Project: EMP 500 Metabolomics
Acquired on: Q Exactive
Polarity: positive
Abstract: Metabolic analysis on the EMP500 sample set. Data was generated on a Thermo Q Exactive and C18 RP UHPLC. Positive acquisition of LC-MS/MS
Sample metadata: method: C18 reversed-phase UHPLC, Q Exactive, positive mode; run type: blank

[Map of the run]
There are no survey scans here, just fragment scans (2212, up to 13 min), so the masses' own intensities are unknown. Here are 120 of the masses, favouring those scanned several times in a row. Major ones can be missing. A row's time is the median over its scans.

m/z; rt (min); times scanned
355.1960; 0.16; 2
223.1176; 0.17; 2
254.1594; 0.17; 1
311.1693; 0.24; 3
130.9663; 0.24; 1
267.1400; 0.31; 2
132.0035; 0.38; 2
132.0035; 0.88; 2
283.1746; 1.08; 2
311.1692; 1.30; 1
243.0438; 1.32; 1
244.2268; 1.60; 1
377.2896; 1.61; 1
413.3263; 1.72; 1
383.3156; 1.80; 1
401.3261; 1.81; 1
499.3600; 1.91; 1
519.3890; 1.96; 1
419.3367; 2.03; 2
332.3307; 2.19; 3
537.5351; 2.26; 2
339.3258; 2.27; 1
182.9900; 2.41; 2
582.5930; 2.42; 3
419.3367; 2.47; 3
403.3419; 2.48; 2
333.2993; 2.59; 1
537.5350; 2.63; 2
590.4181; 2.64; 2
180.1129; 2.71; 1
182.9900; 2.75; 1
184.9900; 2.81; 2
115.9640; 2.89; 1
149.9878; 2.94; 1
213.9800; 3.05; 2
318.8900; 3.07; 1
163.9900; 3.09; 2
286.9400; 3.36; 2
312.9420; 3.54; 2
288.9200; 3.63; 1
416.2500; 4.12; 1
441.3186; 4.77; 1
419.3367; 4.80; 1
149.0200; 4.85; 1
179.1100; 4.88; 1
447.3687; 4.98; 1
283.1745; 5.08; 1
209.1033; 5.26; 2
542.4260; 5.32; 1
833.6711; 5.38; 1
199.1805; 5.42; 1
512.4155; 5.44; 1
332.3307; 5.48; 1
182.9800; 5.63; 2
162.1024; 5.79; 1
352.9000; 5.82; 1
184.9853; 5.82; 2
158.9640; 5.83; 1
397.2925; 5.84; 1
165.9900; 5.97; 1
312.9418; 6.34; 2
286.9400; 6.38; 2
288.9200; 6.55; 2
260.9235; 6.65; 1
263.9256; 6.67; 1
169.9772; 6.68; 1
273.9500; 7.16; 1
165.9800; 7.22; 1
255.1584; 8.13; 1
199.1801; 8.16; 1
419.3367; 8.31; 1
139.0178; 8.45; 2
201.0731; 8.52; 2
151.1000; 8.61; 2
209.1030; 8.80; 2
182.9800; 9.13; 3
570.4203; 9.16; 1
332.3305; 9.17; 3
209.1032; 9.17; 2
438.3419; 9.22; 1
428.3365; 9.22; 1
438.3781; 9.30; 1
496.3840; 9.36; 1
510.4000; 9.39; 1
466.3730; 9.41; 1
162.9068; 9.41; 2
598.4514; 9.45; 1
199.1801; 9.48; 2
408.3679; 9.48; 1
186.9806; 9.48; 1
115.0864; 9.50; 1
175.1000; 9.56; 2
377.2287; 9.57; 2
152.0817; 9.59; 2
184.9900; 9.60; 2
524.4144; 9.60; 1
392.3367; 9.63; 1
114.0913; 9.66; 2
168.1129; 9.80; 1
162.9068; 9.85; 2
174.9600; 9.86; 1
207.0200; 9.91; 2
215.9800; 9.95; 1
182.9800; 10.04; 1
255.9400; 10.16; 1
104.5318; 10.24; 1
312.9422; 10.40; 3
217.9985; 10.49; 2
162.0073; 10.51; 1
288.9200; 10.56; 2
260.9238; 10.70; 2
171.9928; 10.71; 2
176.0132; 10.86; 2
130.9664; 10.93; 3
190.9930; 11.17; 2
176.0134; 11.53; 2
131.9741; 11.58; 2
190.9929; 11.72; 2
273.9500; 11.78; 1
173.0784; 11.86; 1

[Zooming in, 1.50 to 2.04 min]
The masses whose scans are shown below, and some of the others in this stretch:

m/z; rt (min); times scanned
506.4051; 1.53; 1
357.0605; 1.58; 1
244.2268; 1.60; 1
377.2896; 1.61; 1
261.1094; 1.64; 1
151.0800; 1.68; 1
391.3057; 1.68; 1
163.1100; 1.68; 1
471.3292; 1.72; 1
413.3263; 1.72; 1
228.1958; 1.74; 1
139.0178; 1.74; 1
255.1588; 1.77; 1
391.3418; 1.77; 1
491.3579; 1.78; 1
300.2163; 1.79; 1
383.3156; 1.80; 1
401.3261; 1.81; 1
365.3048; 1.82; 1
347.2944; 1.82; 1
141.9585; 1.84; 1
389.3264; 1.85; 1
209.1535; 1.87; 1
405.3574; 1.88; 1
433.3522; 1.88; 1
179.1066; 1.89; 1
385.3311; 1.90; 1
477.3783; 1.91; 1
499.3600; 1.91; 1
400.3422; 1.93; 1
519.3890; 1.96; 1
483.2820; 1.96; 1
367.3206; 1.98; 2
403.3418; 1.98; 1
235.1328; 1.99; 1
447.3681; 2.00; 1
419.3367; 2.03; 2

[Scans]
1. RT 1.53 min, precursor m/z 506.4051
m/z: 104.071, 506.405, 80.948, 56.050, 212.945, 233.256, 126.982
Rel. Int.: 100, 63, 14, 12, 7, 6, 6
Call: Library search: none. Ranked ion formulas (unconfirmed): C27H56NO7+ 0.45. Fragments with one fitting formula: 104.071 C4H10NO2+, 56.050 C3H6N+.

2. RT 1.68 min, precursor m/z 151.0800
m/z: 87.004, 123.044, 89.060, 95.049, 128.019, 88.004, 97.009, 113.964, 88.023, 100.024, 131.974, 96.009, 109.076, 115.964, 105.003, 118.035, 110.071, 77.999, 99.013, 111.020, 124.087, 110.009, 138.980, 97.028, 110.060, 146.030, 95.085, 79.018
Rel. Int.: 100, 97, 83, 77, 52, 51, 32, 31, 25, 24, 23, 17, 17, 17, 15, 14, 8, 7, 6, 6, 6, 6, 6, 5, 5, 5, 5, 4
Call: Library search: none. No formula scored well. Fragments with one fitting formula: 89.060 C4H9O2+.

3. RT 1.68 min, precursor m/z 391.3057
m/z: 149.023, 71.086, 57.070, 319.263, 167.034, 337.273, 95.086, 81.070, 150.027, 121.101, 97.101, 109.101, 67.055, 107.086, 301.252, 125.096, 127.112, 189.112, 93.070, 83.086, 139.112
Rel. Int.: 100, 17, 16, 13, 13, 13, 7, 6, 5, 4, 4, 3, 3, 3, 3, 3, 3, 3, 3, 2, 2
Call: Likely formula C21H42O6 ([M+H]+, ion C21H43O6+).

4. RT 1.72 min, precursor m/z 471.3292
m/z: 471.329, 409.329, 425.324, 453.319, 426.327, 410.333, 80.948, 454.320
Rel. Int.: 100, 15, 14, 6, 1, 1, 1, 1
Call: Ion formula probably C24H48NaO7+. (p = 0.56).
Peak formulas, by exact mass: 471.329: precursor | 453.319: C24H46NaO6+ loss of H2O | 425.324: C23H46NaO5+ loss of CH2O2 | 409.329: C23H46NaO4+ loss of CH2O3

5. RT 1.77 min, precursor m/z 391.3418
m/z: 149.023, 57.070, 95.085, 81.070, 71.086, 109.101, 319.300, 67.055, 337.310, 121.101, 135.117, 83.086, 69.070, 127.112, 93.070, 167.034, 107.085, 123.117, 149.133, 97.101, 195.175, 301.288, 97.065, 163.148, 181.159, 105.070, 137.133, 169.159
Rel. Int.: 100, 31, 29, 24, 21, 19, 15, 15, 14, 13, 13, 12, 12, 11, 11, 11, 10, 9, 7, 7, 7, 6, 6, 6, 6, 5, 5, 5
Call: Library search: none. No formula scored well. Neutral losses: 3 H2O to 337.310. Fragments with one fitting formula: 169.159 C11H21O+, 163.148 C12H19+, 149.133 C11H17+, 137.133 C10H17+, 135.117 C10H15+, 127.112 C8H15O+, 123.117 C9H15+, 121.101 C9H13+, 109.101 C8H13+, 107.085 C8H11+, 105.070 C8H9+, 97.101 C7H13+, 97.065 C6H9O+, 95.085 C7H11+, 93.070 C7H9+, 83.086 C6H11+, 81.070 C6H9+, 71.086 C5H11+, 69.070 C5H9+, 67.055 C5H7+, 57.070 C4H9+.

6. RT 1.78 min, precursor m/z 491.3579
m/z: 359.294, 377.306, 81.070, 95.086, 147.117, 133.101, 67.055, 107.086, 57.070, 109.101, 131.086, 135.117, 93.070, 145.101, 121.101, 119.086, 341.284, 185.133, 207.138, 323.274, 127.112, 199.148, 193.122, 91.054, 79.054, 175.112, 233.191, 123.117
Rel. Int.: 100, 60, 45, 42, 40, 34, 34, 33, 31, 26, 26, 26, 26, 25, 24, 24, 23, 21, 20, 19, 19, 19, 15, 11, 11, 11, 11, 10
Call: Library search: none. Ranked ion formulas (unconfirmed): C26H51O8+ 0.77. If right, neutral C26H50O8, [M+H]+. Assuming C26H51O8+: peaks explained: 377.306 C24H41O3+, 359.294 C24H39O2+, 341.284 C24H37O+, 233.191 C16H25O+, 207.138 C13H19O2+, 199.148 C15H19+, 193.122 C12H17O2+, 185.133 C14H17+, 175.112 C12H15O+, 147.117 C11H15+, 145.101 C11H13+, 135.117 C10H15+, 133.101 C10H13+, 131.086 C10H11+, 127.112 C8H15O+, 123.117 C9H15+, 121.101 C9H13+, 119.086 C9H11+, 109.101 C8H13+, 107.086 C8H11+, 95.086 C7H11+, 93.070 C7H9+, 91.054 C7H7+, 81.070 C6H9+, 79.054 C6H7+, 67.055 C5H7+, 57.070 C4H9+.

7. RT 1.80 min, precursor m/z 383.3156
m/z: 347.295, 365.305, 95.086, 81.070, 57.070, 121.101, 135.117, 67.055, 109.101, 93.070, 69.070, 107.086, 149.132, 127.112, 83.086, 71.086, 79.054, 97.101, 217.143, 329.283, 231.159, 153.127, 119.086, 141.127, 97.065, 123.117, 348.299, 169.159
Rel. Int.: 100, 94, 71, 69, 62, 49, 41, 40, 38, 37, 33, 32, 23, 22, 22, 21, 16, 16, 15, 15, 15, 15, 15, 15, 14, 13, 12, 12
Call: Level 3: related to FA 22:1, with +CO2 (+43.9898 Da). (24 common, 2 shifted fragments) So [M+H]+ of C23H42O4. Treat the relationship as a lead only.
Peak formulas, by exact mass: 365.305: C23H41O3+ loss of H2O | 347.295: C23H39O2+ loss of 2 H2O | 149.132: C11H17+ | 141.127: C9H17O+ | 135.117: C10H15+ | 127.112: C8H15O+ | 123.117: C9H15+ | 121.101: C9H13+ | 109.101: C8H13+ | 107.086: C8H11+ | 97.101: C7H13+ | 97.065: C6H9O+ | 95.086: C7H11+ | 93.070: C7H9+ | 83.086: C6H11+ | 81.070: C6H9+ | 71.086: C5H11+ | 69.070: C5H9+ | 67.055: C5H7+ | 57.070: C4H9+

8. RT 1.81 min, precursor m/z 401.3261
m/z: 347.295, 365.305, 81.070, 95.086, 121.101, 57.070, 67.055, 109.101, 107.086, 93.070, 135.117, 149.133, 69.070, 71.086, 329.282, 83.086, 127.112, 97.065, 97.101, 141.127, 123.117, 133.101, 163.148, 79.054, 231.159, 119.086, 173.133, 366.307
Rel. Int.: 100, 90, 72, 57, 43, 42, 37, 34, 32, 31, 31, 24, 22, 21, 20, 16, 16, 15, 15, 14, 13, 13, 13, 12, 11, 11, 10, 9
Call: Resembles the [M+H]+ spectrum of 13,14-dihydro Prostaglandin F1-alpha (CCCCCC(O)CCC1C(O)CC(O)C1CCCCCCC(=O)O, m/z 359.2792); the precursor differs by +C3H6. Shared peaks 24, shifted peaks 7. Ion C23H45O5+, neutral C23H44O5. The link is tentative.
Peak formulas, by exact mass: 365.305: C23H41O3+ loss of 2 H2O | 347.295: C23H39O2+ loss of 3 H2O | 329.282: C23H37O+ | 173.133: C13H17+ | 163.148: C12H19+ | 149.133: C11H17+ | 141.127: C9H17O+ | 135.117: C10H15+ | 133.101: C10H13+ | 123.117: C9H15+ | 121.101: C9H13+ | 119.086: C9H11+ | 109.101: C8H13+ | 107.086: C8H11+ | 97.101: C7H13+ | 95.086: C7H11+ | 93.070: C7H9+ | 83.086: C6H11+ | 81.070: C6H9+ | 79.054: C6H7+ | 69.070: C5H9+ | 67.055: C5H7+

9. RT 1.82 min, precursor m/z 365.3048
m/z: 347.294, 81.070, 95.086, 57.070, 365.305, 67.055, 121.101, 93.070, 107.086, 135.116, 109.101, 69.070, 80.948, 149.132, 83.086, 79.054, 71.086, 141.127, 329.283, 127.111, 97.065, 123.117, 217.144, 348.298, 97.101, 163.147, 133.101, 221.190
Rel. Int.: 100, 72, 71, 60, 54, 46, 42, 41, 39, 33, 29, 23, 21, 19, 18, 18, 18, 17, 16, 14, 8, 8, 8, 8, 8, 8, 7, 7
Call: Elutes with scan 7, and the two masses fit one molecule, C23H42O4, as [M+H]+ there and [M+H-H2O]+ here. That would make the ion C23H41O3+.
Peak formulas, by exact mass: 365.305: precursor | 347.294: C23H39O2+ loss of H2O | 329.283: C23H37O+ loss of 2 H2O | 163.147: C12H19+ | 149.132: C11H17+ | 141.127: C9H17O+ | 135.116: C10H15+ | 123.117: C9H15+ | 121.101: C9H13+ | 109.101: C8H13+ | 107.086: C8H11+ | 97.101: C7H13+ | 97.065: C6H9O+ | 95.086: C7H11+ | 93.070: C7H9+ | 83.086: C6H11+ | 81.070: C6H9+ | 79.054: C6H7+ | 71.086: C5H11+ | 69.070: C5H9+ | 67.055: C5H7+ | 57.070: C4H9+

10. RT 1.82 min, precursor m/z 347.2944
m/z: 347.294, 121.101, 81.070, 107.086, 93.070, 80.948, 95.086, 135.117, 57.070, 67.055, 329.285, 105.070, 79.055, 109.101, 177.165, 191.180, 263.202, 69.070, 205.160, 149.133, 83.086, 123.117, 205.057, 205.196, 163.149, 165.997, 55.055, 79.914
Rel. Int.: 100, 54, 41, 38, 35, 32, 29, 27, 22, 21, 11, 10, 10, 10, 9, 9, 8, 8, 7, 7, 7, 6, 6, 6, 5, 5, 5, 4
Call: Comes out with scan 7, and together they fit one molecule, C23H42O4, as [M+H]+ there and [M+H-2H2O]+ here. The ion is then C23H39O2+.
Peak formulas, by exact mass: 347.294: precursor | 329.285: C23H37O+ loss of H2O | 263.202: C17H27O2+ loss of C6H12 | 205.196: C15H25+ | 205.160: C14H21O+ | 191.180: C14H23+ | 177.165: C13H21+ | 163.149: C12H19+ | 149.133: C11H17+ | 135.117: C10H15+ | 123.117: C9H15+ | 121.101: C9H13+ | 109.101: C8H13+ | 107.086: C8H11+ | 105.070: C8H9+ | 95.086: C7H11+ | 93.070: C7H9+ | 83.086: C6H11+ | 81.070: C6H9+ | 79.055: C6H7+ | 69.070: C5H9+ | 67.055: C5H7+ | 57.070: C4H9+ | 55.055: C4H7+

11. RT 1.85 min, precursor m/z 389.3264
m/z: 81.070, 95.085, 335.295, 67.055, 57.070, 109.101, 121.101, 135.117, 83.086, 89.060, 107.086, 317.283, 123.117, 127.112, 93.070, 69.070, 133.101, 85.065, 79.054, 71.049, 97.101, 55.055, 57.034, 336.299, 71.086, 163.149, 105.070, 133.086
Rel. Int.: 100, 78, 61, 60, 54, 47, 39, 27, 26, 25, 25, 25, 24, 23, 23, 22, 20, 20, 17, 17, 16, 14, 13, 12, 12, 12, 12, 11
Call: Likely formula C22H44O5 ([M+H]+, ion C22H45O5+). (p = 0.99).
Peak formulas, by exact mass: 335.295: C22H39O2+ loss of 3 H2O | 317.283: C22H37O+ | 163.149: C12H19+ | 135.117: C10H15+ | 133.101: C10H13+ | 127.112: C8H15O+ | 123.117: C9H15+ | 121.101: C9H13+ | 109.101: C8H13+ | 107.086: C8H11+ | 105.070: C8H9+ | 97.101: C7H13+ | 95.085: C7H11+ | 93.070: C7H9+ | 85.065: C5H9O+ | 83.086: C6H11+ | 81.070: C6H9+ | 79.054: C6H7+ | 71.086: C5H11+ | 71.049: C4H7O+ | 69.070: C5H9+ | 67.055: C5H7+ | 57.070: C4H9+ | 57.034: C3H5O+ | 55.055: C4H7+

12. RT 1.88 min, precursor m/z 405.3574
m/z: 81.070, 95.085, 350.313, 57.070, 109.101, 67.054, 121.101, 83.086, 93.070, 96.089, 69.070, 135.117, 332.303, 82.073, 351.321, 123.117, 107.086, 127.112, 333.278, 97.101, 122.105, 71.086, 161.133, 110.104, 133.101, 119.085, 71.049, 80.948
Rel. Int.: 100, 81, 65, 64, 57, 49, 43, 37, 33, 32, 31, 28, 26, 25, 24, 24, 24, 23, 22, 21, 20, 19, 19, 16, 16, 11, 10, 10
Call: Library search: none. No formula scored well. Fragments with one fitting formula: 161.133 C12H17+, 135.117 C10H15+, 133.101 C10H13+, 127.112 C8H15O+, 123.117 C9H15+, 121.101 C9H13+, 119.085 C9H11+, 109.101 C8H13+, 107.086 C8H11+, 97.101 C7H13+, 95.085 C7H11+, 93.070 C7H9+, 83.086 C6H11+, 81.070 C6H9+, 71.086 C5H11+, 71.049 C4H7O+, 69.070 C5H9+, 67.054 C5H7+, 57.070 C4H9+.

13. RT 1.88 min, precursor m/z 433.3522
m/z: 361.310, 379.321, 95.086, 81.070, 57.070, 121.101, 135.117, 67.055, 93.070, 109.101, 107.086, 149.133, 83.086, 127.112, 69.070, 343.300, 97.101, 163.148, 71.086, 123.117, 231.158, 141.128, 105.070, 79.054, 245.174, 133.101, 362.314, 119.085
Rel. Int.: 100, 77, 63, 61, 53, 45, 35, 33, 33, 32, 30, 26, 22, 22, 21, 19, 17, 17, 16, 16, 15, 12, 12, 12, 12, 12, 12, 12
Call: Likely formula C24H48O6 ([M+H]+, ion C24H49O6+). (p = 0.76).
Candidates for C24H48O6 [M+H]+, with the chance of each: CCCCCCCC(O)C(O)CCC(O)C(O)CCCCCCCCCCC(=O)O (in silico): 0.06 | Tetrasclerol F, CCCCCCCCCC(O)C(O)CCC(O)C(O)CCCCCCCCC(=O)O: 0.04 | something else: 0.90
Peak formulas, by exact mass: 379.321: C24H43O3+ loss of 3 H2O | 361.310: C24H41O2+ | 343.300: C24H39O+ | 245.174: C13H25O4+ | 231.158: C12H23O4+ | 163.148: C12H19+ | 149.133: C11H17+ | 141.128: C9H17O+ | 135.117: C10H15+ | 133.101: C10H13+ | 127.112: C8H15O+ | 123.117: C9H15+ | 121.101: C9H13+ | 119.085: C9H11+ | 109.101: C8H13+ | 107.086: C8H11+ | 105.070: C8H9+ | 97.101: C7H13+ | 95.086: C7H11+ | 93.070: C7H9+ | 83.086: C6H11+ | 81.070: C6H9+ | 79.054: C6H7+ | 71.086: C5H11+ | 69.070: C5H9+ | 67.055: C5H7+ | 57.070: C4H9+

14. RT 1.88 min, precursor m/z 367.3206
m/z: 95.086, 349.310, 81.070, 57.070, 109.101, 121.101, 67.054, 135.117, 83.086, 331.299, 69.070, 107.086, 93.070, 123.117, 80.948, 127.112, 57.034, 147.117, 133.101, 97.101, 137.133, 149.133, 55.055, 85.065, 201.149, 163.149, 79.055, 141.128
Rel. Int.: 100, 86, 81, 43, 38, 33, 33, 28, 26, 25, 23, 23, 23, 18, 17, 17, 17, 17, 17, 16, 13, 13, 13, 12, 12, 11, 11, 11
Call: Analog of FA 20:2; mass difference +58.0419, +C3H6O. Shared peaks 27, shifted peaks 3. Formula C23H42O3, [M+H]+. Treat the relationship as a lead only.
Peak formulas, by exact mass: 349.310: C23H41O2+ loss of H2O | 331.299: C23H39O+ loss of 2 H2O | 163.149: C12H19+ | 149.133: C11H17+ | 147.117: C11H15+ | 141.128: C9H17O+ | 137.133: C10H17+ | 135.117: C10H15+ | 133.101: C10H13+ | 123.117: C9H15+ | 121.101: C9H13+ | 109.101: C8H13+ | 107.086: C8H11+ | 97.101: C7H13+ | 95.086: C7H11+ | 93.070: C7H9+ | 85.065: C5H9O+ | 83.086: C6H11+ | 81.070: C6H9+ | 79.055: C6H7+ | 67.054: C5H7+

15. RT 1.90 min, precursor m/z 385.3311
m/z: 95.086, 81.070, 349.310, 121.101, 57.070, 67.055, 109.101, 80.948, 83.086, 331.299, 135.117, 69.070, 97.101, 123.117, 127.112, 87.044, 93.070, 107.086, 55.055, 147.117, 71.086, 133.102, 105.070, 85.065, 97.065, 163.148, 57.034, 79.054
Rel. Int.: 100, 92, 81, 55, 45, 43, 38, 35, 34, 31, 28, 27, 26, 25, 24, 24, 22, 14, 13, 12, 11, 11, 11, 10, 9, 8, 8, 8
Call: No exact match. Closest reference: 1,2-dihydroxyheptadec-16-en-4-yl acetate, C=CCCCCCCCCCCCC(CC(O)CO)OC(C)=O ([M+H]+ 329.2686), shifted by +56.0626 (+C4H8). (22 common, 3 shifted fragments) That gives C23H44O4 ([M+H]+). The link is tentative.
Peak formulas, by exact mass: 163.148: C12H19+ | 147.117: C11H15+ | 135.117: C10H15+ | 133.102: C10H13+ | 127.112: C8H15O+ | 123.117: C9H15+ | 121.101: C9H13+ | 109.101: C8H13+ | 107.086: C8H11+ | 105.070: C8H9+ | 97.101: C7H13+ | 97.065: C6H9O+ | 95.086: C7H11+ | 93.070: C7H9+ | 87.044: C4H7O2+ | 85.065: C5H9O+ | 83.086: C6H11+ | 81.070: C6H9+ | 79.054: C6H7+ | 71.086: C5H11+ | 69.070: C5H9+ | 67.055: C5H7+ | 57.070: C4H9+ | 57.034: C3H5O+ | 55.055: C4H7+

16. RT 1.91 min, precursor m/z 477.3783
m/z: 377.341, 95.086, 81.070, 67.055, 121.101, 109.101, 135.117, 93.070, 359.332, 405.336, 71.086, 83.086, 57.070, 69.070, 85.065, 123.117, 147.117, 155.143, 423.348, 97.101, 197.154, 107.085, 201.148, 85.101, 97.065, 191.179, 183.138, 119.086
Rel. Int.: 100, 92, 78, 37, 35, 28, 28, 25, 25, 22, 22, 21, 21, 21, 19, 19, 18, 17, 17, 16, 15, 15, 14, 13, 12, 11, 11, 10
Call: Likely formula C26H52O7 ([M+H]+, ion C26H53O7+). (p = 0.90).
Candidates for C26H52O7 [M+H]+, with the chance of each: cyclohexacosane-1,1,2,2,3,3,4-heptol, OC1CCCCCCCCCCCCCCCCCCCCCCC(O)(O)C(O)(O)C1(O)O: 0.08 | CCCCCCCCCC(O)C(O)CCC(O)C(O)CCCCCCCCCC(O)C(=O)O (in silico): 0.05 | something else: 0.87
Peak formulas, by exact mass: 423.348: C26H47O4+ loss of 3 H2O | 405.336: C26H45O3+ | 377.341: C25H45O2+ | 359.332: C25H43O+ | 201.148: C11H21O3+ | 197.154: C12H21O2+ | 191.179: C14H23+ | 183.138: C11H19O2+ | 155.143: C10H19O+ | 147.117: C11H15+ | 135.117: C10H15+ | 123.117: C9H15+ | 121.101: C9H13+ | 119.086: C9H11+ | 109.101: C8H13+ | 107.085: C8H11+ | 97.101: C7H13+ | 97.065: C6H9O+ | 95.086: C7H11+ | 93.070: C7H9+ | 85.101: C6H13+ | 85.065: C5H9O+ | 83.086: C6H11+ | 81.070: C6H9+ | 71.086: C5H11+ | 69.070: C5H9+ | 67.055: C5H7+ | 57.070: C4H9+

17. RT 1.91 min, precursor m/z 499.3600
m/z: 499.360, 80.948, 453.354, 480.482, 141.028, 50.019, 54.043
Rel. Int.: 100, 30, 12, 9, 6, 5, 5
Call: Appears at about the same time as scan 16, and together they fit one molecule, C26H52O7, as [M+H]+ there and [M+Na]+ here. The ion is then C26H52NaO7+.

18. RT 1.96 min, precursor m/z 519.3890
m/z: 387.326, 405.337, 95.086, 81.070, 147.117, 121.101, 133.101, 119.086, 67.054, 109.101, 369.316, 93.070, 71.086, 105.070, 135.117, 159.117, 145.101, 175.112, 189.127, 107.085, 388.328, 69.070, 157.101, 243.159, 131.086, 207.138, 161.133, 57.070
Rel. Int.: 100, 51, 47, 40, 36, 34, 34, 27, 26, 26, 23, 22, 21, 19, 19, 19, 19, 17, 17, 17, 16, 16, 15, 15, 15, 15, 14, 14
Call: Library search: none. Ranked ion formulas (unconfirmed): C28H55O8+ 0.81. If right, neutral C28H54O8, [M+H]+. Assuming C28H55O8+: fragment formulas: 405.337 C26H45O3+, 387.326 C26H43O2+, 369.316 C26H41O+, 243.159 C13H23O4+, 207.138 C13H19O2+, 189.127 C13H17O+, 175.112 C12H15O+, 161.133 C12H17+, 159.117 C12H15+, 157.101 C12H13+, 147.117 C11H15+, 145.101 C11H13+, 135.117 C10H15+, 133.101 C10H13+, 131.086 C10H11+, 121.101 C9H13+, 119.086 C9H11+, 109.101 C8H13+, 107.085 C8H11+, 105.070 C8H9+, 95.086 C7H11+, 93.070 C7H9+, 81.070 C6H9+, 71.086 C5H11+, 69.070 C5H9+, 67.054 C5H7+, 57.070 C4H9+.

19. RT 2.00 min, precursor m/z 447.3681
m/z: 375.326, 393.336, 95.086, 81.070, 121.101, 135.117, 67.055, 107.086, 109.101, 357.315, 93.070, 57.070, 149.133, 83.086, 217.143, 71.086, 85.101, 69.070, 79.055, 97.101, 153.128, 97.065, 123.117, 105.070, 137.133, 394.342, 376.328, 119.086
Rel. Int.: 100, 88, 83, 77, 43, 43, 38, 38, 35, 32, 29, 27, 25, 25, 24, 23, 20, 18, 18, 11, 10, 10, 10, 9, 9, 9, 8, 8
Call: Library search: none. Ranked ion formulas (unconfirmed): C25H51O6+ 0.87. If right, neutral C25H50O6, [M+H]+. Assuming C25H51O6+: assigned ions: 393.336 C25H45O3+, 375.326 C25H43O2+, 357.315 C25H41O+, 217.143 C11H21O4+, 153.128 C10H17O+, 149.133 C11H17+, 137.133 C10H17+, 135.117 C10H15+, 123.117 C9H15+, 121.101 C9H13+, 119.086 C9H11+, 109.101 C8H13+, 107.086 C8H11+, 105.070 C8H9+, 97.101 C7H13+, 97.065 C6H9O+, 95.086 C7H11+, 93.070 C7H9+, 85.101 C6H13+, 83.086 C6H11+, 81.070 C6H9+, 79.055 C6H7+, 71.086 C5H11+, 69.070 C5H9+, 67.055 C5H7+, 57.070 C4H9+. Neutral losses: 3 H2O to 393.336.

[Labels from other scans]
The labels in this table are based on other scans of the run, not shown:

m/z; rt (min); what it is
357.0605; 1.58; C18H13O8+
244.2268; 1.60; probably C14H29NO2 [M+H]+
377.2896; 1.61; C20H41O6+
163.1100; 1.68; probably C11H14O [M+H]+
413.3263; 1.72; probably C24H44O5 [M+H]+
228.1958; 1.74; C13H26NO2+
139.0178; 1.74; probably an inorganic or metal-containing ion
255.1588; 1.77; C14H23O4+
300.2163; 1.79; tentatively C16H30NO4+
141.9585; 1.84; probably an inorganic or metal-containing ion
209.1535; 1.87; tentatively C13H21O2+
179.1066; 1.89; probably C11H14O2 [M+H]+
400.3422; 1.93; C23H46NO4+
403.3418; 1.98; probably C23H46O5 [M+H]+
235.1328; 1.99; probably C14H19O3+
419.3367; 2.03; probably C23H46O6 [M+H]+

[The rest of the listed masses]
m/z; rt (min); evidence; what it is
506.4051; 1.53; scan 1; not assigned
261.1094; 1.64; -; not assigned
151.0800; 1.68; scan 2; not assigned
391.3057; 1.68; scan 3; probably C21H42O6 [M+H]+
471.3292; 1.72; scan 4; tentatively C24H48NaO7+
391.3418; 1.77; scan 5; not assigned
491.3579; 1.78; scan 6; not assigned
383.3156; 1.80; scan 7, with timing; probably [M+H-H2O]+ of the molecule that gives 401.3261 (C23H44O5)
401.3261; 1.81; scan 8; probably C23H44O5 [M+H]+
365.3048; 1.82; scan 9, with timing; probably [M+H-2H2O]+ of the molecule that gives 401.3261 (C23H44O5)
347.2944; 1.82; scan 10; C23H39O2+
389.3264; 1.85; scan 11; probably C22H44O5 [M+H]+
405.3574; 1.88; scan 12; not assigned
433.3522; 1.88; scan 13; probably C24H48O6 [M+H]+
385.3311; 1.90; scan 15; probably C23H44O4 [M+H]+
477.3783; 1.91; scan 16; probably C26H52O7 [M+H]+
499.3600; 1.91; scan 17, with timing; probably [M+Na]+ of the molecule that gives 477.3783 (C26H52O7)
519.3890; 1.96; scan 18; not assigned
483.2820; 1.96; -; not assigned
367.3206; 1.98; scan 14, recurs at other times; probably C23H42O3 [M+H]+ (perhaps background, or a peak's tail)
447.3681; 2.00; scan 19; not assigned

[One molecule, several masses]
- At 1.81 min, 3 masses probably come from one molecule, C23H44O5: 401.3261 [M+H]+, 383.3156 [M+H-H2O]+ and 365.3048 [M+H-2H2O]+.
- At 1.91 min, 2 masses probably come from one molecule, C26H52O7: 477.3783 [M+H]+ and 499.3600 [M+Na]+.